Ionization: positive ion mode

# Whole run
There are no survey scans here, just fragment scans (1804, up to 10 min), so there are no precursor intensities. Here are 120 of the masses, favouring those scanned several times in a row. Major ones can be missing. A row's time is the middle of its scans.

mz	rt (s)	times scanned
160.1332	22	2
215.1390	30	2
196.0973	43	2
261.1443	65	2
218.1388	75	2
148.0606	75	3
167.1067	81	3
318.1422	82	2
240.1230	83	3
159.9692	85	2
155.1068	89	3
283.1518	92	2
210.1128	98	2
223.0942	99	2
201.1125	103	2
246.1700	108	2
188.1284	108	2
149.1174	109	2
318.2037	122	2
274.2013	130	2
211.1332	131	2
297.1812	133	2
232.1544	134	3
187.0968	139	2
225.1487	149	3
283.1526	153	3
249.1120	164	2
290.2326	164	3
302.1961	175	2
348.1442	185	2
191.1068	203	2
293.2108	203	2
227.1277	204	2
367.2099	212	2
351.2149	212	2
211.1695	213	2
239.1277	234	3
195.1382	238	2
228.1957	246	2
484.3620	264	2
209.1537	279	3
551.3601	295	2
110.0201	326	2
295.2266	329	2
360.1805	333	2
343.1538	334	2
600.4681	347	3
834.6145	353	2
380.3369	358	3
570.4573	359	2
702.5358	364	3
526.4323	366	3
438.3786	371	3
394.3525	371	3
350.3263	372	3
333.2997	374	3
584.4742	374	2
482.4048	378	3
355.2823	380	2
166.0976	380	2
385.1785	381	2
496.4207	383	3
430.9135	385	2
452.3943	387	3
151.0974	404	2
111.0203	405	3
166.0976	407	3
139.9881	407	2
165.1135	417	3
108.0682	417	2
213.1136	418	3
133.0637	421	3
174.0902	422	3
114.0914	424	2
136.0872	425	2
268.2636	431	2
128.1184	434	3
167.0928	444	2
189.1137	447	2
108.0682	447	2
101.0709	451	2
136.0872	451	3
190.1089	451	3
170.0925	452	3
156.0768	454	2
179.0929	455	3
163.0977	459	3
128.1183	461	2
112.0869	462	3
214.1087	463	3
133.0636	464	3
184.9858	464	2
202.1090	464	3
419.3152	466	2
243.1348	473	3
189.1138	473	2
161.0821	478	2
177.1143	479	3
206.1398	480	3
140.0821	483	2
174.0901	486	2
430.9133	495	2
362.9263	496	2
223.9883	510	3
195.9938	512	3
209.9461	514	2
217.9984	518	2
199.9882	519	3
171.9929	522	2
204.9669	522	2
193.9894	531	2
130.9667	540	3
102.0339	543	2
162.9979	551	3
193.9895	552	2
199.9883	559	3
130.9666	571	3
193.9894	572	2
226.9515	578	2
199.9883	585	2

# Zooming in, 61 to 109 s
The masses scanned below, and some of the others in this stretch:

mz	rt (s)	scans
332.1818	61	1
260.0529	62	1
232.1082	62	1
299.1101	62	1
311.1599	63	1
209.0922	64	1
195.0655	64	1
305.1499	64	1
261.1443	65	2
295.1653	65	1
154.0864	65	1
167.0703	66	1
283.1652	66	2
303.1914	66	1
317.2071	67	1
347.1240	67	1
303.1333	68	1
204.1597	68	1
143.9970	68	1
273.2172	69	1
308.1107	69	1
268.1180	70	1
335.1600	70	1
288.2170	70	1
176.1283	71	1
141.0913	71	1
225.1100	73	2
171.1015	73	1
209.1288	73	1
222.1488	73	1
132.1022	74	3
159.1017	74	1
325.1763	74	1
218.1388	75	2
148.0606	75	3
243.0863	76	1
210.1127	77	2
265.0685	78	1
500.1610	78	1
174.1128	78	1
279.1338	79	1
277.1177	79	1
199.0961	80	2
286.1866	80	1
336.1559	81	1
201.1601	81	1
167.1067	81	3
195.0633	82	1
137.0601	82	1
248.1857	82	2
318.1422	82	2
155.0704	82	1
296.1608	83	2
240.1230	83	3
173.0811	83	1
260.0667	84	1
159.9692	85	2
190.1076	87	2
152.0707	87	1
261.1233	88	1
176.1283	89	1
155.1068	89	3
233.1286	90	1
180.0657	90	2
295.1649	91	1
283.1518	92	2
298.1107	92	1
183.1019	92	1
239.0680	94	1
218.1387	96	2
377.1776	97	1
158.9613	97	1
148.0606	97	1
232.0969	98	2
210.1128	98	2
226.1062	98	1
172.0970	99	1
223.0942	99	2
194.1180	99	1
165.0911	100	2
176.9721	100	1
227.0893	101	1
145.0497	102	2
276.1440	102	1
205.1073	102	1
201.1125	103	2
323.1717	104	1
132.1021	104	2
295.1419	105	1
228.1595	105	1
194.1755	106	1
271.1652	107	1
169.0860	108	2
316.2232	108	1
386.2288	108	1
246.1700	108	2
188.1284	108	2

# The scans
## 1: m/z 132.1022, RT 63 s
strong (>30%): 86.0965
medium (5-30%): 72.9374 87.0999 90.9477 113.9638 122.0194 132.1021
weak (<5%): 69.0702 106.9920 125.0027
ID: Composition C6H14NO2+; not identified further. Confidence 1.00. Likely class: Carboxylic acids and derivatives. Possibly formed in the source.
Peak assignments: 132.1021 C6H14NO2+ precursor | 86.0965 C5H12N+ (loss of CH2O2) | 69.0702 C5H9+ (loss of CH5NO2)

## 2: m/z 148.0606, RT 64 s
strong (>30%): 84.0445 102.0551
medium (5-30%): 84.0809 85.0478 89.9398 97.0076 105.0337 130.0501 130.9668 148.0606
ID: [M+H]+ of C5H9NO4: glutamic acid, NC(CCC(=O)O)C(=O)O. Confidence 0.91. Likely class: Carboxylic acids and derivatives.
Chance of each structure for C5H9NO4 [M+H]+: glutamic acid, NC(CCC(=O)O)C(=O)O: 91% | something else: 9%
Peak assignments: 148.0606 C5H10NO4+ precursor | 130.0501 C5H8NO3+ (loss of H2O) | 102.0551 C4H8NO2+ (loss of CH2O2) | 84.0445 C4H6NO+ (loss of CH2O2 + H2O)

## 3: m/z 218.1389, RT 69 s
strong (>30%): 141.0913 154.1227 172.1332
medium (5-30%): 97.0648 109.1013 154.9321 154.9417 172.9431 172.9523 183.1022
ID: Composition C10H20NO4+; not identified further. Confidence 1.00. Likely class: Carboxylic acids and derivatives.
Peak assignments: 183.1022 C10H15O3+ (loss of H2O + NH3) | 172.1332 C9H18NO2+ (loss of CH2O2) | 154.1227 C9H16NO+ (loss of CH2O2 + H2O) | 141.0913 C8H13O2+ (loss of C2H7NO2) | 109.1013 C8H13+ | 97.0648 C6H9O+

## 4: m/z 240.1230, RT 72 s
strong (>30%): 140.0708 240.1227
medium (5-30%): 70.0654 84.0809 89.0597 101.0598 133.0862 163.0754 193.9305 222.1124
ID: C12H18NO4+; most likely C12H17NO4 as [M+H]+. No structure assigned. Confidence 0.84.
Chance of each structure for C12H17NO4 [M+H]+: 1-(5-carboxypentyl)pyrraline, O=Cc1ccc(CO)n1CCCCCC(=O)O: 6% | C=C1C=CC(C2CC(CO)C(O)C2O)=C(O)N1: 4% | something else: 90%
Peak assignments: 240.1227 C12H18NO4+ precursor | 222.1124 C12H16NO3+ (loss of H2O) | 163.0754 C10H11O2+ (loss of C2H7NO2) | 140.0708 C7H10NO2+ | 133.0862 C6H13O3+ | 101.0598 C5H9O2+ | 89.0597 C4H9O2+ | 84.0809 C5H10N+ | 70.0654 C4H8N+

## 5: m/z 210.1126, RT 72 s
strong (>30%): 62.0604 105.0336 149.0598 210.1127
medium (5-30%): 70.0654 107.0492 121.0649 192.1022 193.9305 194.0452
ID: Composition C11H16NO3+; not identified further. Confidence 0.99.
Chance of each structure for C11H15NO3 [M+H]+: NCCOC(=O)CCc1ccccc1O: 6% | N-(2-hydroxyethyl)-3-(4-hydroxyphenyl)propanamide, O=C(CCc1ccc(O)cc1)NCCO: 5% | N-(2-hydroxyethyl)-3-(2-hydroxyphenyl)propanamide, O=C(CCc1ccccc1O)NCCO: 4% | something else: 85%
Peak assignments: 210.1127 C11H16NO3+ precursor | 192.1022 C11H14NO2+ (loss of H2O) | 149.0598 C9H9O2+ (loss of C2H7NO) | 121.0649 C8H9O+ (loss of C3H7NO2) | 107.0492 C7H7O+ | 105.0336 C7H5O+ | 70.0654 C4H8N+ | 62.0604 C2H8NO+

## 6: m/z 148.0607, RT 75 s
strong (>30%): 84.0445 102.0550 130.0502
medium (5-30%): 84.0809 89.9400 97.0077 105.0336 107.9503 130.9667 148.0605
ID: [M+H]+ of C5H9NO4: glutamic acid, NC(CCC(=O)O)C(=O)O. Confidence 0.93. Likely class: Carboxylic acids and derivatives.
Chance of each structure for C5H9NO4 [M+H]+: glutamic acid, NC(CCC(=O)O)C(=O)O: 93% | something else: 7%
Peak assignments: 148.0605 C5H10NO4+ precursor | 130.0502 C5H8NO3+ (loss of H2O) | 102.0550 C4H8NO2+ (loss of CH2O2) | 84.0445 C4H6NO+ (loss of CH2O2 + H2O)

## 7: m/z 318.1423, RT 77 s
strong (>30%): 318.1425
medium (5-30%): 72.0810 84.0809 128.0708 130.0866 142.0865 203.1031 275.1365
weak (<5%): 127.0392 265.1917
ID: Composition C14H21N3NaO4+; not identified further. This ion alone may not settle the call. Confidence 0.97.
Peak assignments: 318.1425 C14H21N3NaO4+ precursor | 275.1365 C13H20N2NaO3+ (loss of HNCO) | 203.1031 C8H15N2O4+ | 142.0865 C7H12NO2+ | 130.0866 C6H12NO2+ | 128.0708 C6H10NO2+ | 127.0392 C6H7O3+ | 84.0809 C5H10N+ | 72.0810 C4H10N+

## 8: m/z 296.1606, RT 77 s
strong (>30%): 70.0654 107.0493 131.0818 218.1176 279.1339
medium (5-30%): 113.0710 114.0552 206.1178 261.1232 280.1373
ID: Composition C14H22N3O4+; not identified further. Confidence 0.98.
Peak assignments: 279.1339 C14H19N2O4+ (loss of NH3) | 261.1232 C14H17N2O3+ (loss of H2O + NH3) | 218.1176 C13H16NO2+ (loss of CH6N2O2) | 206.1178 C12H16NO2+ (loss of C2H6N2O2) | 131.0818 C5H11N2O2+ | 114.0552 C5H8NO2+ | 113.0710 C5H9N2O+ | 107.0493 C7H7O+ | 70.0654 C4H8N+

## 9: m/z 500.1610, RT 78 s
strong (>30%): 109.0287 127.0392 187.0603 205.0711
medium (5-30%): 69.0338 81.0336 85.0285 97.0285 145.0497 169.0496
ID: Best ion formula, uncertain: C18H30NO15+. Confidence 0.70.
Peak assignments: 205.0711 C8H13O6+ | 187.0603 C8H11O5+ | 169.0496 C8H9O4+ | 145.0497 C6H9O4+ | 127.0392 C6H7O3+ | 109.0287 C6H5O2+ | 97.0285 C5H5O2+ | 85.0285 C4H5O2+ | 81.0336 C5H5O+ | 69.0338 C4H5O+

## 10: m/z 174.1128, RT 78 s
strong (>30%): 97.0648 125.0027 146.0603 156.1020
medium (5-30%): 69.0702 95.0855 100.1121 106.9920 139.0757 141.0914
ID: Composition C8H16NO3+; not identified further. Confidence 1.00.
Peak assignments: 156.1020 C8H14NO2+ (loss of H2O) | 139.0757 C8H11O2+ (loss of H2O + NH3) | 97.0648 C6H9O+ (loss of C2H7NO2) | 95.0855 C7H11+ (loss of CH5NO3) | 69.0702 C5H9+

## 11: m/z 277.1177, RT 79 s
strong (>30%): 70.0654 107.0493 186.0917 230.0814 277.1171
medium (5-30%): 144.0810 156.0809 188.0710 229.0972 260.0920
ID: C14H17N2O4+; most likely C14H16N2O4 as [M+H]+. No structure assigned. Confidence 0.81.
Peak assignments: 277.1171 C14H17N2O4+ precursor | 260.0920 C14H14NO4+ (loss of NH3) | 230.0814 C13H12NO3+ (loss of CH5NO) | 229.0972 C13H13N2O2+ (loss of CH4O2) | 188.0710 C11H10NO2+ (loss of C3H7NO2) | 186.0917 C12H12NO+ (loss of C2H5NO3) | 156.0809 C11H10N+ | 144.0810 C10H10N+ | 107.0493 C7H7O+ | 70.0654 C4H8N+

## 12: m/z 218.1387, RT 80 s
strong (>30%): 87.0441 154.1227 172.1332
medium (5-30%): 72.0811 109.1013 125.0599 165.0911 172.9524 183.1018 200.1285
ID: Composition C10H20NO4+; not identified further. Confidence 1.00. Likely class: Carboxylic acids and derivatives.
Peak assignments: 200.1285 C10H18NO3+ (loss of H2O) | 183.1018 C10H15O3+ (loss of H2O + NH3) | 172.1332 C9H18NO2+ (loss of CH2O2) | 165.0911 C10H13O2+ (loss of 2 H2O + NH3) | 154.1227 C9H16NO+ (loss of CH2O2 + H2O) | 125.0599 C7H9O2+ | 109.1013 C8H13+ | 87.0441 C4H7O2+ | 72.0811 C4H10N+

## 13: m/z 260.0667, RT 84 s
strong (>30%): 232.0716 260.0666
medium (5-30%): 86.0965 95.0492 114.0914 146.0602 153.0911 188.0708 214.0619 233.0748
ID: C12H10N3O4+; most likely C12H9N3O4 as [M+H]+. No structure assigned. Confidence 0.79.
Peak assignments: 260.0666 C12H10N3O4+ precursor | 232.0716 C11H10N3O3+ (loss of CO) | 214.0619 C11H8N3O2+ (loss of CH2O2) | 188.0708 C11H10NO2+ (loss of CN2O2) | 146.0602 C9H8NO+ | 95.0492 C6H7O+

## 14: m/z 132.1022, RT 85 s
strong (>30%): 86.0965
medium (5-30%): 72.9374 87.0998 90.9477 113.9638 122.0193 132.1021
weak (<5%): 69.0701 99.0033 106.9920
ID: Composition C6H14NO2+; not identified further. Confidence 1.00. Likely class: Carboxylic acids and derivatives. Possibly formed in the source.
Peak assignments: 132.1021 C6H14NO2+ precursor | 86.0965 C5H12N+ (loss of CH2O2) | 69.0701 C5H9+ (loss of CH5NO2)

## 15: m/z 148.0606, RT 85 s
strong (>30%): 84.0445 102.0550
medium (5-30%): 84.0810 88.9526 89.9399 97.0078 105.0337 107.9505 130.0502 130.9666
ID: [M+H]+ of C5H9NO4: glutamic acid, NC(CCC(=O)O)C(=O)O. Confidence 0.92. Likely class: Carboxylic acids and derivatives.
Chance of each structure for C5H9NO4 [M+H]+: glutamic acid, NC(CCC(=O)O)C(=O)O: 92% | something else: 8%
Peak assignments: 130.0502 C5H8NO3+ (loss of H2O) | 102.0550 C4H8NO2+ (loss of CH2O2) | 84.0445 C4H6NO+ (loss of CH2O2 + H2O)

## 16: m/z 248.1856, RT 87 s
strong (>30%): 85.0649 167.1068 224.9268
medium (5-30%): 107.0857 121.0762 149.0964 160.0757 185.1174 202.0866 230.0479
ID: C12H26NO4+; most likely C12H22O4 as [M+NH4]+. No structure assigned. Confidence 0.90.
Peak assignments: 185.1174 C10H17O3+ | 167.1068 C10H15O2+ | 149.0964 C10H13O+ | 107.0857 C8H11+ | 85.0649 C5H9O+

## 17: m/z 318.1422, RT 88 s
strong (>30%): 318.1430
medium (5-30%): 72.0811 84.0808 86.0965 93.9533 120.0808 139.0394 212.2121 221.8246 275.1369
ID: Composition C14H21N3NaO4+; not identified further. This ion alone may not settle the call. Confidence 0.97.
Peak assignments: 318.1430 C14H21N3NaO4+ precursor | 275.1369 C13H20N2NaO3+ (loss of HNCO) | 139.0394 C7H7O3+ | 120.0808 C8H10N+ | 86.0965 C5H12N+ | 84.0808 C5H10N+ | 72.0811 C4H10N+

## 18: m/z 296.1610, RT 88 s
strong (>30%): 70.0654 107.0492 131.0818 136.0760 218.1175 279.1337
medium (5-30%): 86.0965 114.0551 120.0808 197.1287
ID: Composition C14H22N3O4+; not identified further. Confidence 0.98.
Peak assignments: 279.1337 C14H19N2O4+ (loss of NH3) | 218.1175 C13H16NO2+ (loss of CH6N2O2) | 197.1287 C10H17N2O2+ (loss of C4H5NO2) | 136.0760 C8H10NO+ | 131.0818 C5H11N2O2+ | 120.0808 C8H10N+ | 114.0551 C5H8NO2+ | 107.0492 C7H7O+ | 86.0965 C5H12N+ | 70.0654 C4H8N+

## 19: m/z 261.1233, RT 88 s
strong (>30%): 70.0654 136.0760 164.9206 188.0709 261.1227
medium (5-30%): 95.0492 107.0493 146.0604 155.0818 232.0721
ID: [M+H]+ of C14H16N2O3: cyclo(tyrosyl-prolyl), O=C1NC(Cc2ccc(O)cc2)C(=O)N2CCCC12, or an isomer much like it. Confidence 1.00. Likely class: Carboxylic acids and derivatives.
Peak assignments: 261.1227 C14H17N2O3+ precursor | 188.0709 C11H10NO2+ (loss of C3H7NO) | 155.0818 C7H11N2O2+ | 146.0604 C9H8NO+ | 136.0760 C8H10NO+ | 107.0493 C7H7O+ | 95.0492 C6H7O+ | 70.0654 C4H8N+

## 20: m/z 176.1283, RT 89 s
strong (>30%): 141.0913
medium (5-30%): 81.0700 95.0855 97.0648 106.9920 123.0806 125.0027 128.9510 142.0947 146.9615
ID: C8H18NO3+; most likely C8H14O3 as [M+NH4]+. No structure assigned. Confidence 0.93.
Chance of each structure for C8H14O3 [M+NH4]+: 5-ethyl-5-[(1R)-1-hydroxyethyl]oxolan-2-one, CCC1(C(C)O)CCC(=O)O1: 5% | 4-ethyl-5-oxohexanoic acid, CCC(CCC(=O)O)C(C)=O: 5% | 6-(1-hydroxyethyl)-5-methyloxan-2-one, CC(O)C1OC(=O)CCC1C: 4% | something else: 86%
Peak assignments: 141.0913 C8H13O2+ (loss of H2O + NH3) | 123.0806 C8H11O+ (loss of 2 H2O + NH3) | 97.0648 C6H9O+ | 95.0855 C7H11+ | 81.0700 C6H9+

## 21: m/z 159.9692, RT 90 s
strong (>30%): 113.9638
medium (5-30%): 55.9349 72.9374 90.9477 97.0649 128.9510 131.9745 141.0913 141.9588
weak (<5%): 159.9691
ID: Likely inorganic or metal-containing ion. Confidence 0.80.

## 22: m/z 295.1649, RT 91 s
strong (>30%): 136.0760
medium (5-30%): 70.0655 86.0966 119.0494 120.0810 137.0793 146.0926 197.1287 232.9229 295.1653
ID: [M+H]+ of C15H22N2O4; probably H-Tyr-Ile-OH, CCC(C)C(NC(=O)C(N)Cc1ccc(O)cc1)C(=O)O or a near isomer. Confidence 0.89. Likely class: Carboxylic acids and derivatives.
Chance of each structure for C15H22N2O4 [M+H]+: H-Tyr-Ile-OH, CCC(C)C(NC(=O)C(N)Cc1ccc(O)cc1)C(=O)O: 16% | H-Tyr-Leu-OH, CC(C)CC(NC(=O)C(N)Cc1ccc(O)cc1)C(=O)O: 9% | something else: 75%
Peak assignments: 295.1653 C15H23N2O4+ precursor | 197.1287 C10H17N2O2+ (loss of C5H6O2) | 136.0760 C8H10NO+ | 120.0810 C8H10N+ | 119.0494 C8H7O+ | 86.0966 C5H12N+ | 70.0655 C4H8N+

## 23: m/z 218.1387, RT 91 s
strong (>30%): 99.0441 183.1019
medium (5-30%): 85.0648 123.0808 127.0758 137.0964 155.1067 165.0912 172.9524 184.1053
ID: C10H20NO4+; most likely C10H16O4 as [M+NH4]+. No structure assigned. Confidence 0.98.
Chance of each structure for C10H16O4 [M+NH4]+: 6,9-dioxo-decanoic acid, CC(=O)CCC(=O)CCCCC(=O)O: 18% | something else: 82%
Peak assignments: 183.1019 C10H15O3+ (loss of H2O + NH3) | 165.0912 C10H13O2+ (loss of 2 H2O + NH3) | 155.1067 C9H15O2+ (loss of CH5NO2) | 137.0964 C9H13O+ | 127.0758 C7H11O2+ (loss of C3H9NO2) | 123.0808 C8H11O+ | 99.0441 C5H7O2+ | 85.0648 C5H9O+

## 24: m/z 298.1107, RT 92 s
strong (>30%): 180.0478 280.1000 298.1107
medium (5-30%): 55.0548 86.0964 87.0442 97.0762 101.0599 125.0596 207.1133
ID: Best ion formula, uncertain: C14H20NO4S+. Confidence 0.76.
Peak assignments: 298.1107 C14H20NO4S+ precursor | 280.1000 C14H18NO3S+ (loss of H2O) | 180.0478 C9H10NOS+ | 125.0596 C7H9O2+ | 101.0599 C5H9O2+ | 87.0442 C4H7O2+ | 86.0964 C5H12N+ | 55.0548 C4H7+

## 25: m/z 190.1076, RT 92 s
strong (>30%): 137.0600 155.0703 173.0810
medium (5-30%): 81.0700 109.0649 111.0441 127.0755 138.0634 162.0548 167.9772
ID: C8H16NO4+; most likely C8H12O4 as [M+NH4]+. No structure assigned. Confidence 0.95.
Peak assignments: 173.0810 C8H13O4+ (loss of NH3) | 155.0703 C8H11O3+ (loss of H2O + NH3) | 137.0600 C8H9O2+ (loss of 2 H2O + NH3) | 127.0755 C7H11O2+ (loss of CH5NO2) | 111.0441 C6H7O2+ | 109.0649 C7H9O+ | 81.0700 C6H9+

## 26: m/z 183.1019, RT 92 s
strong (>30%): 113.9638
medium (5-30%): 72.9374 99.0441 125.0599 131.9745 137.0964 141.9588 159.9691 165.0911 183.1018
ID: Elutes with scan 23, and together they fit one molecule, C10H16O4, as [M+NH4]+ there and [M+H-H2O]+ here. So this ion is probably C10H15O3+.

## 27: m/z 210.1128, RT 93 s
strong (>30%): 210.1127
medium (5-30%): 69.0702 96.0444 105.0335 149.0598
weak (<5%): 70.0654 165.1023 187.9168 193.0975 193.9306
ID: Composition C11H16NO3+; not identified further. Confidence 0.93.
Peak assignments: 210.1127 C11H16NO3+ precursor | 149.0598 C9H9O2+ (loss of C2H7NO) | 105.0335 C7H5O+ | 96.0444 C5H6NO+ | 70.0654 C4H8N+ | 69.0702 C5H9+

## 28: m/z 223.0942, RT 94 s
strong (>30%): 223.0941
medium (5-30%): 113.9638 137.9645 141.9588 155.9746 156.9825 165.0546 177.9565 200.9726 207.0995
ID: Comes out with scan 23, and together they fit one molecule, C10H16O4, as [M+NH4]+ there and [M+Na]+ here. The ion is then C10H16NaO4+.

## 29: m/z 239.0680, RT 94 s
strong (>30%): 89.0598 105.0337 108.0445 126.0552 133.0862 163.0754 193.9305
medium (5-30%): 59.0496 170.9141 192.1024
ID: Comes out with scan 23, and together they fit one molecule, C10H16O4, as [M+NH4]+ there and [M+K]+ here. The ion is then C10H16KO4+.

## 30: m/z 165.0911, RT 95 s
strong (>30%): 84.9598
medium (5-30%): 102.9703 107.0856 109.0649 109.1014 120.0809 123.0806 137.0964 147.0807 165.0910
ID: Mass differences fit CO to 137.0964, C2H2O to 123.0806. Low-mass fragments fit 137.0964 C9H13O+, 123.0806 C8H11O+, 120.0809 C8H10N+, 109.1014 C8H13+, 109.0649 C7H9O+, 107.0856 C8H11+. Commonly read as 120.0809 (phenylalanine immonium), though other structures fit. No formula scored well. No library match.

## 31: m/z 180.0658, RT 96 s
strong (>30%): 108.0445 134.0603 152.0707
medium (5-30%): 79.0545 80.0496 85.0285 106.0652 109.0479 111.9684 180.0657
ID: Composition C9H10NO3+; not identified further. Confidence 0.98.
Chance of each structure: 2-[2-formyl-5-(hydroxymethyl)pyrrol-1-yl]propanoic acid, CC(C(=O)O)n1c(C=O)ccc1CO as [M+H-H2O]+ (in silico): 9% | CC1C(=O)OCc2ccc(C=O)n21 as [M+H]+: 8% | something else: 83%
Peak assignments: 180.0657 C9H10NO3+ precursor | 152.0707 C8H10NO2+ (loss of CO) | 134.0603 C8H8NO+ (loss of CH2O2) | 108.0445 C6H6NO+ (loss of C3H4O2) | 106.0652 C7H8N+ (loss of C2H2O3) | 85.0285 C4H5O2+ (loss of C5H5NO) | 80.0496 C5H6N+ | 79.0545 C6H7+

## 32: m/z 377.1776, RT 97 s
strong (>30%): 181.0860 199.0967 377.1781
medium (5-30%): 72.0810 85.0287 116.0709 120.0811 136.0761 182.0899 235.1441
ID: Low-mass fragments fit 136.0761 C8H10NO+, 120.0811 C8H10N+, 116.0709 C5H10NO2+, 85.0287 C4H5O2+, 72.0810 C4H10N+. No formula scored well. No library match.

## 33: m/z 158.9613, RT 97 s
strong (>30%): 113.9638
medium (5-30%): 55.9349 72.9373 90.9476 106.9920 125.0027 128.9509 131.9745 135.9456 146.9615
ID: Likely salt cluster ion. Confidence 0.80.

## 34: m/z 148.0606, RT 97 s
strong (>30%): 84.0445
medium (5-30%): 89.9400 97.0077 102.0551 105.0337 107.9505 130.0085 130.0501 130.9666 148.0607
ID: [M+H]+ of C5H9NO4: glutamic acid, NC(CCC(=O)O)C(=O)O. Confidence 0.92. Likely class: Carboxylic acids and derivatives.
Chance of each structure for C5H9NO4 [M+H]+: glutamic acid, NC(CCC(=O)O)C(=O)O: 92% | something else: 8%
Peak assignments: 148.0607 C5H10NO4+ precursor | 130.0501 C5H8NO3+ (loss of H2O) | 102.0551 C4H8NO2+ (loss of CH2O2) | 84.0445 C4H6NO+ (loss of CH2O2 + H2O)

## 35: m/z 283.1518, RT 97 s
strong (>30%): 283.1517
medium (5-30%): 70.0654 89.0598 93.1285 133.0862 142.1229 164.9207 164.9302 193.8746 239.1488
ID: Low-mass fragments fit 142.1229 C8H16NO+, 133.0862 C6H13O3+, 89.0598 C4H9O2+, 70.0654 C4H8N+. Commonly read as 133.0862 (polyethylene glycol unit), 89.0598 (polyethylene glycol unit), 70.0654 (proline immonium), though other structures fit. No formula scored well. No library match.

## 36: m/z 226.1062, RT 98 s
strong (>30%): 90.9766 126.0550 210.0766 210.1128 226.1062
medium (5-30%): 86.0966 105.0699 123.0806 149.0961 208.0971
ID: Composition C11H16NO4+; not identified further. A better scan would help confirm this. Confidence 0.92.
Peak assignments: 226.1062 C11H16NO4+ precursor | 210.0766 C10H12NO4+ (loss of CH4) | 208.0971 C11H14NO3+ (loss of H2O) | 149.0961 C10H13O+ (loss of CH3NO3) | 126.0550 C6H8NO2+ | 123.0806 C8H11O+ | 105.0699 C8H9+ | 86.0966 C5H12N+

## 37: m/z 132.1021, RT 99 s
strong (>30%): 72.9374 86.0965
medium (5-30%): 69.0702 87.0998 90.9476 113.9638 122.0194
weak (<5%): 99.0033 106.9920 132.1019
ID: C6H14NO2+; most likely C6H13NO2 as [M+H]+. No structure assigned. Confidence 0.99. Likely class: Carboxylic acids and derivatives.
Chance of each structure for C6H13NO2 [M+H]+: Leucine, CC(C)CC(N)C(=O)O: 23% | Isoleucine, CCC(C)C(N)C(=O)O: 12% | Norleucine, CCCCC(N)C(=O)O: 5% | something else: 60%
Peak assignments: 132.1019 C6H14NO2+ precursor | 86.0965 C5H12N+ (loss of CH2O2) | 69.0702 C5H9+ (loss of CH5NO2)

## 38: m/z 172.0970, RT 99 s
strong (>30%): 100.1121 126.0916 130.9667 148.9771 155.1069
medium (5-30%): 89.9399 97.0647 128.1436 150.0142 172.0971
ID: Composition C8H14NO3+; not identified further.

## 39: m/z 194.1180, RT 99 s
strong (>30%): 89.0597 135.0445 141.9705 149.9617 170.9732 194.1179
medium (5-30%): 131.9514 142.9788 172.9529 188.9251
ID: Best ion formula, uncertain: C11H16NO2+. A better scan would help confirm this. Much of the strong signal is not assigned to this ion.

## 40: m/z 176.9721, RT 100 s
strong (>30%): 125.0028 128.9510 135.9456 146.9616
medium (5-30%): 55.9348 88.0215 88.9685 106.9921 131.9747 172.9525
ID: Likely inorganic or metal-containing ion. Confidence 0.80.

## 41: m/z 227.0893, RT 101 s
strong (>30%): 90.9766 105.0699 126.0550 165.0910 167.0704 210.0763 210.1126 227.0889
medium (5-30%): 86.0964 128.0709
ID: No formula scored well. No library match.

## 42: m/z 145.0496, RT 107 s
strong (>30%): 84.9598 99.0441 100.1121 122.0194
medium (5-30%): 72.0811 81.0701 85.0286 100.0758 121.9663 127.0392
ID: Composition C6H9O4+; not identified further. Much of the strong signal is not assigned to this ion.

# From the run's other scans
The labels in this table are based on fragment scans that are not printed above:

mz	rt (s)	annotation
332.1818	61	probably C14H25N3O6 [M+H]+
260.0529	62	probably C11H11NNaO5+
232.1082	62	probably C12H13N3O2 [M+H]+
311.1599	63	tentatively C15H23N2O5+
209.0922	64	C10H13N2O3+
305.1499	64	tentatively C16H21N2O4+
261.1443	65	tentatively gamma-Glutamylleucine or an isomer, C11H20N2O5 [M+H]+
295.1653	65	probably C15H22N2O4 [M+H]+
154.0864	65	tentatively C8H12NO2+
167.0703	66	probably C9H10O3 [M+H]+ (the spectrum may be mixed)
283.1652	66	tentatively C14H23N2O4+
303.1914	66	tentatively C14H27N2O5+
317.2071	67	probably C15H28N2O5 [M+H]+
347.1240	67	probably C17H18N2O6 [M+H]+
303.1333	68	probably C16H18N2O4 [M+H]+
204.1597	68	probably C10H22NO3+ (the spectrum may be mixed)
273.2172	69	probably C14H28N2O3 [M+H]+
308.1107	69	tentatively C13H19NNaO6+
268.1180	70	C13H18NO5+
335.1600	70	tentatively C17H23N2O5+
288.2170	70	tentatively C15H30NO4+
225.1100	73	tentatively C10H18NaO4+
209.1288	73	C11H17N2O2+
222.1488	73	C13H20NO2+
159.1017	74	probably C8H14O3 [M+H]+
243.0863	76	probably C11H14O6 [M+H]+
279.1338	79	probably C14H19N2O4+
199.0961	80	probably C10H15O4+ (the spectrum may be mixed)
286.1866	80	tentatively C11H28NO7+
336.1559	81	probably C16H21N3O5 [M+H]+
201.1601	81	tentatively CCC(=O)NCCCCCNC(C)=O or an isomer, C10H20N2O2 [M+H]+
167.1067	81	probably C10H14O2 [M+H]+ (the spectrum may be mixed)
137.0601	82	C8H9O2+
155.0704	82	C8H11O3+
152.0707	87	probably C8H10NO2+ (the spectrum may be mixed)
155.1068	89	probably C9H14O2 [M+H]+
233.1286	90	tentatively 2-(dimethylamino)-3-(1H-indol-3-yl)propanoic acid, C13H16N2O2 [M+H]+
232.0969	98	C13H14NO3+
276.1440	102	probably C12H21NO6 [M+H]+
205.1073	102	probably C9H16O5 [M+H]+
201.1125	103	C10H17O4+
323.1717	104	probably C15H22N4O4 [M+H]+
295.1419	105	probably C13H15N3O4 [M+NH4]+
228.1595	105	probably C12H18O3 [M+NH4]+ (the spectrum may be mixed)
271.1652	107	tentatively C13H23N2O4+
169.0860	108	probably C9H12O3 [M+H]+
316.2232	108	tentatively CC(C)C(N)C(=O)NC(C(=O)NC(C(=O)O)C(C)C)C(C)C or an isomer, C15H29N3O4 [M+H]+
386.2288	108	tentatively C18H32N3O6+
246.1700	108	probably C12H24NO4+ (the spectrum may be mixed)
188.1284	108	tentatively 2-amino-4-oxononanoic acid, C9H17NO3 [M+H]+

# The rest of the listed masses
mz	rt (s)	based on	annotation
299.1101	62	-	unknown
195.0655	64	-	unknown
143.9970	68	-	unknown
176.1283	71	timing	probably [M+NH4]+ of the molecule that gives 159.1017 (C8H14O3)
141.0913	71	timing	probably [M+H-H2O]+ of the molecule that gives 159.1017 (C8H14O3)
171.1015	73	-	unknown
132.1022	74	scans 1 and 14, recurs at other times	C6H14NO2+ (perhaps background, or a peak's tail)
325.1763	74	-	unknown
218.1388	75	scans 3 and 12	C10H20NO4+
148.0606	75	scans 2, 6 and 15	glutamic acid, C5H9NO4 [M+H]+
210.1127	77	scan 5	C11H16NO3+
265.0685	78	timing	probably [M+Na]+ of the molecule that gives 243.0863 (C11H14O6)
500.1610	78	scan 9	tentatively C18H30NO15+
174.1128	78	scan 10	C8H16NO3+
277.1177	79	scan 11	probably C14H16N2O4 [M+H]+
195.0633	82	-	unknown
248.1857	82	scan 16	probably C12H22O4 [M+NH4]+
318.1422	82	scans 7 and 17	probably C14H21N3NaO4+
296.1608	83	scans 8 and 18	C14H22N3O4+
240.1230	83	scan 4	probably C12H17NO4 [M+H]+
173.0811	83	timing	probably [M+H]+ of the molecule that gives 190.1076 (C8H12O4)
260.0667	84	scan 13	probably C12H9N3O4 [M+H]+
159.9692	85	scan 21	probably an inorganic or metal-containing ion
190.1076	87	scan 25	probably C8H12O4 [M+NH4]+
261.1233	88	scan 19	cyclo(tyrosyl-prolyl) or an isomer, C14H16N2O3 [M+H]+
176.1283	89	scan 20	probably C8H14O3 [M+NH4]+
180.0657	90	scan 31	C9H10NO3+
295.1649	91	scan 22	likely H-Tyr-Ile-OH or an isomer, C15H22N2O4 [M+H]+
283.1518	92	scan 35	unknown
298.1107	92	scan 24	tentatively C14H20NO4S+
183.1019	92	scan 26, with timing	probably [M+H-H2O]+ of the molecule that gives 218.1387 (C10H16O4)
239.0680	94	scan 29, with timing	probably [M+K]+ of the molecule that gives 218.1387 (C10H16O4)
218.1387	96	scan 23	probably C10H16O4 [M+NH4]+
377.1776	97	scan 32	unknown
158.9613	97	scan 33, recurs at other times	probably a salt cluster ion (perhaps background, or a peak's tail)
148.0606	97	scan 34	glutamic acid, C5H9NO4 [M+H]+
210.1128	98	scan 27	C11H16NO3+
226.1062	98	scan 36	probably C11H16NO4+
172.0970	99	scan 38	probably C8H14NO3+
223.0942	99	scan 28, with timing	probably [M+Na]+ of the molecule that gives 218.1387 (C10H16O4)
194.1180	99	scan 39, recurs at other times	tentatively C11H16NO2+ (the spectrum may be mixed) (perhaps background, or a peak's tail)
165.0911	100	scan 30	unknown
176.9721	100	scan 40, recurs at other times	probably an inorganic or metal-containing ion (perhaps background, or a peak's tail)
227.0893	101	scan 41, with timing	probably [M+Na]+ of the molecule that gives 205.1073 (C9H16O5)
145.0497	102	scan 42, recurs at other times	probably C6H9O4+ (the spectrum may be mixed) (perhaps background, or a peak's tail)
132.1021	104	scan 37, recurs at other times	probably C6H13NO2 [M+H]+ (perhaps background, or a peak's tail)
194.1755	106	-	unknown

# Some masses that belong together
- At 74 s, 3 masses probably come from one molecule, C8H14O3: 159.1017 [M+H]+, 176.1283 [M+NH4]+ and 141.0913 [M+H-H2O]+.
- At 76 s, 2 masses probably come from one molecule, C11H14O6: 243.0863 [M+H]+ and 265.0685 [M+Na]+.
- At 87 s, 2 masses probably come from one molecule, C8H12O4: 190.1076 [M+NH4]+ and 173.0811 [M+H]+.
- At 96 s, 4 masses probably come from one molecule, C10H16O4: 218.1387 [M+NH4]+, 223.0942 [M+Na]+, 239.0680 [M+K]+ and 183.1019 [M+H-H2O]+.
- At 102 s, 2 masses probably come from one molecule, C9H16O5: 205.1073 [M+H]+ and 227.0893 [M+Na]+.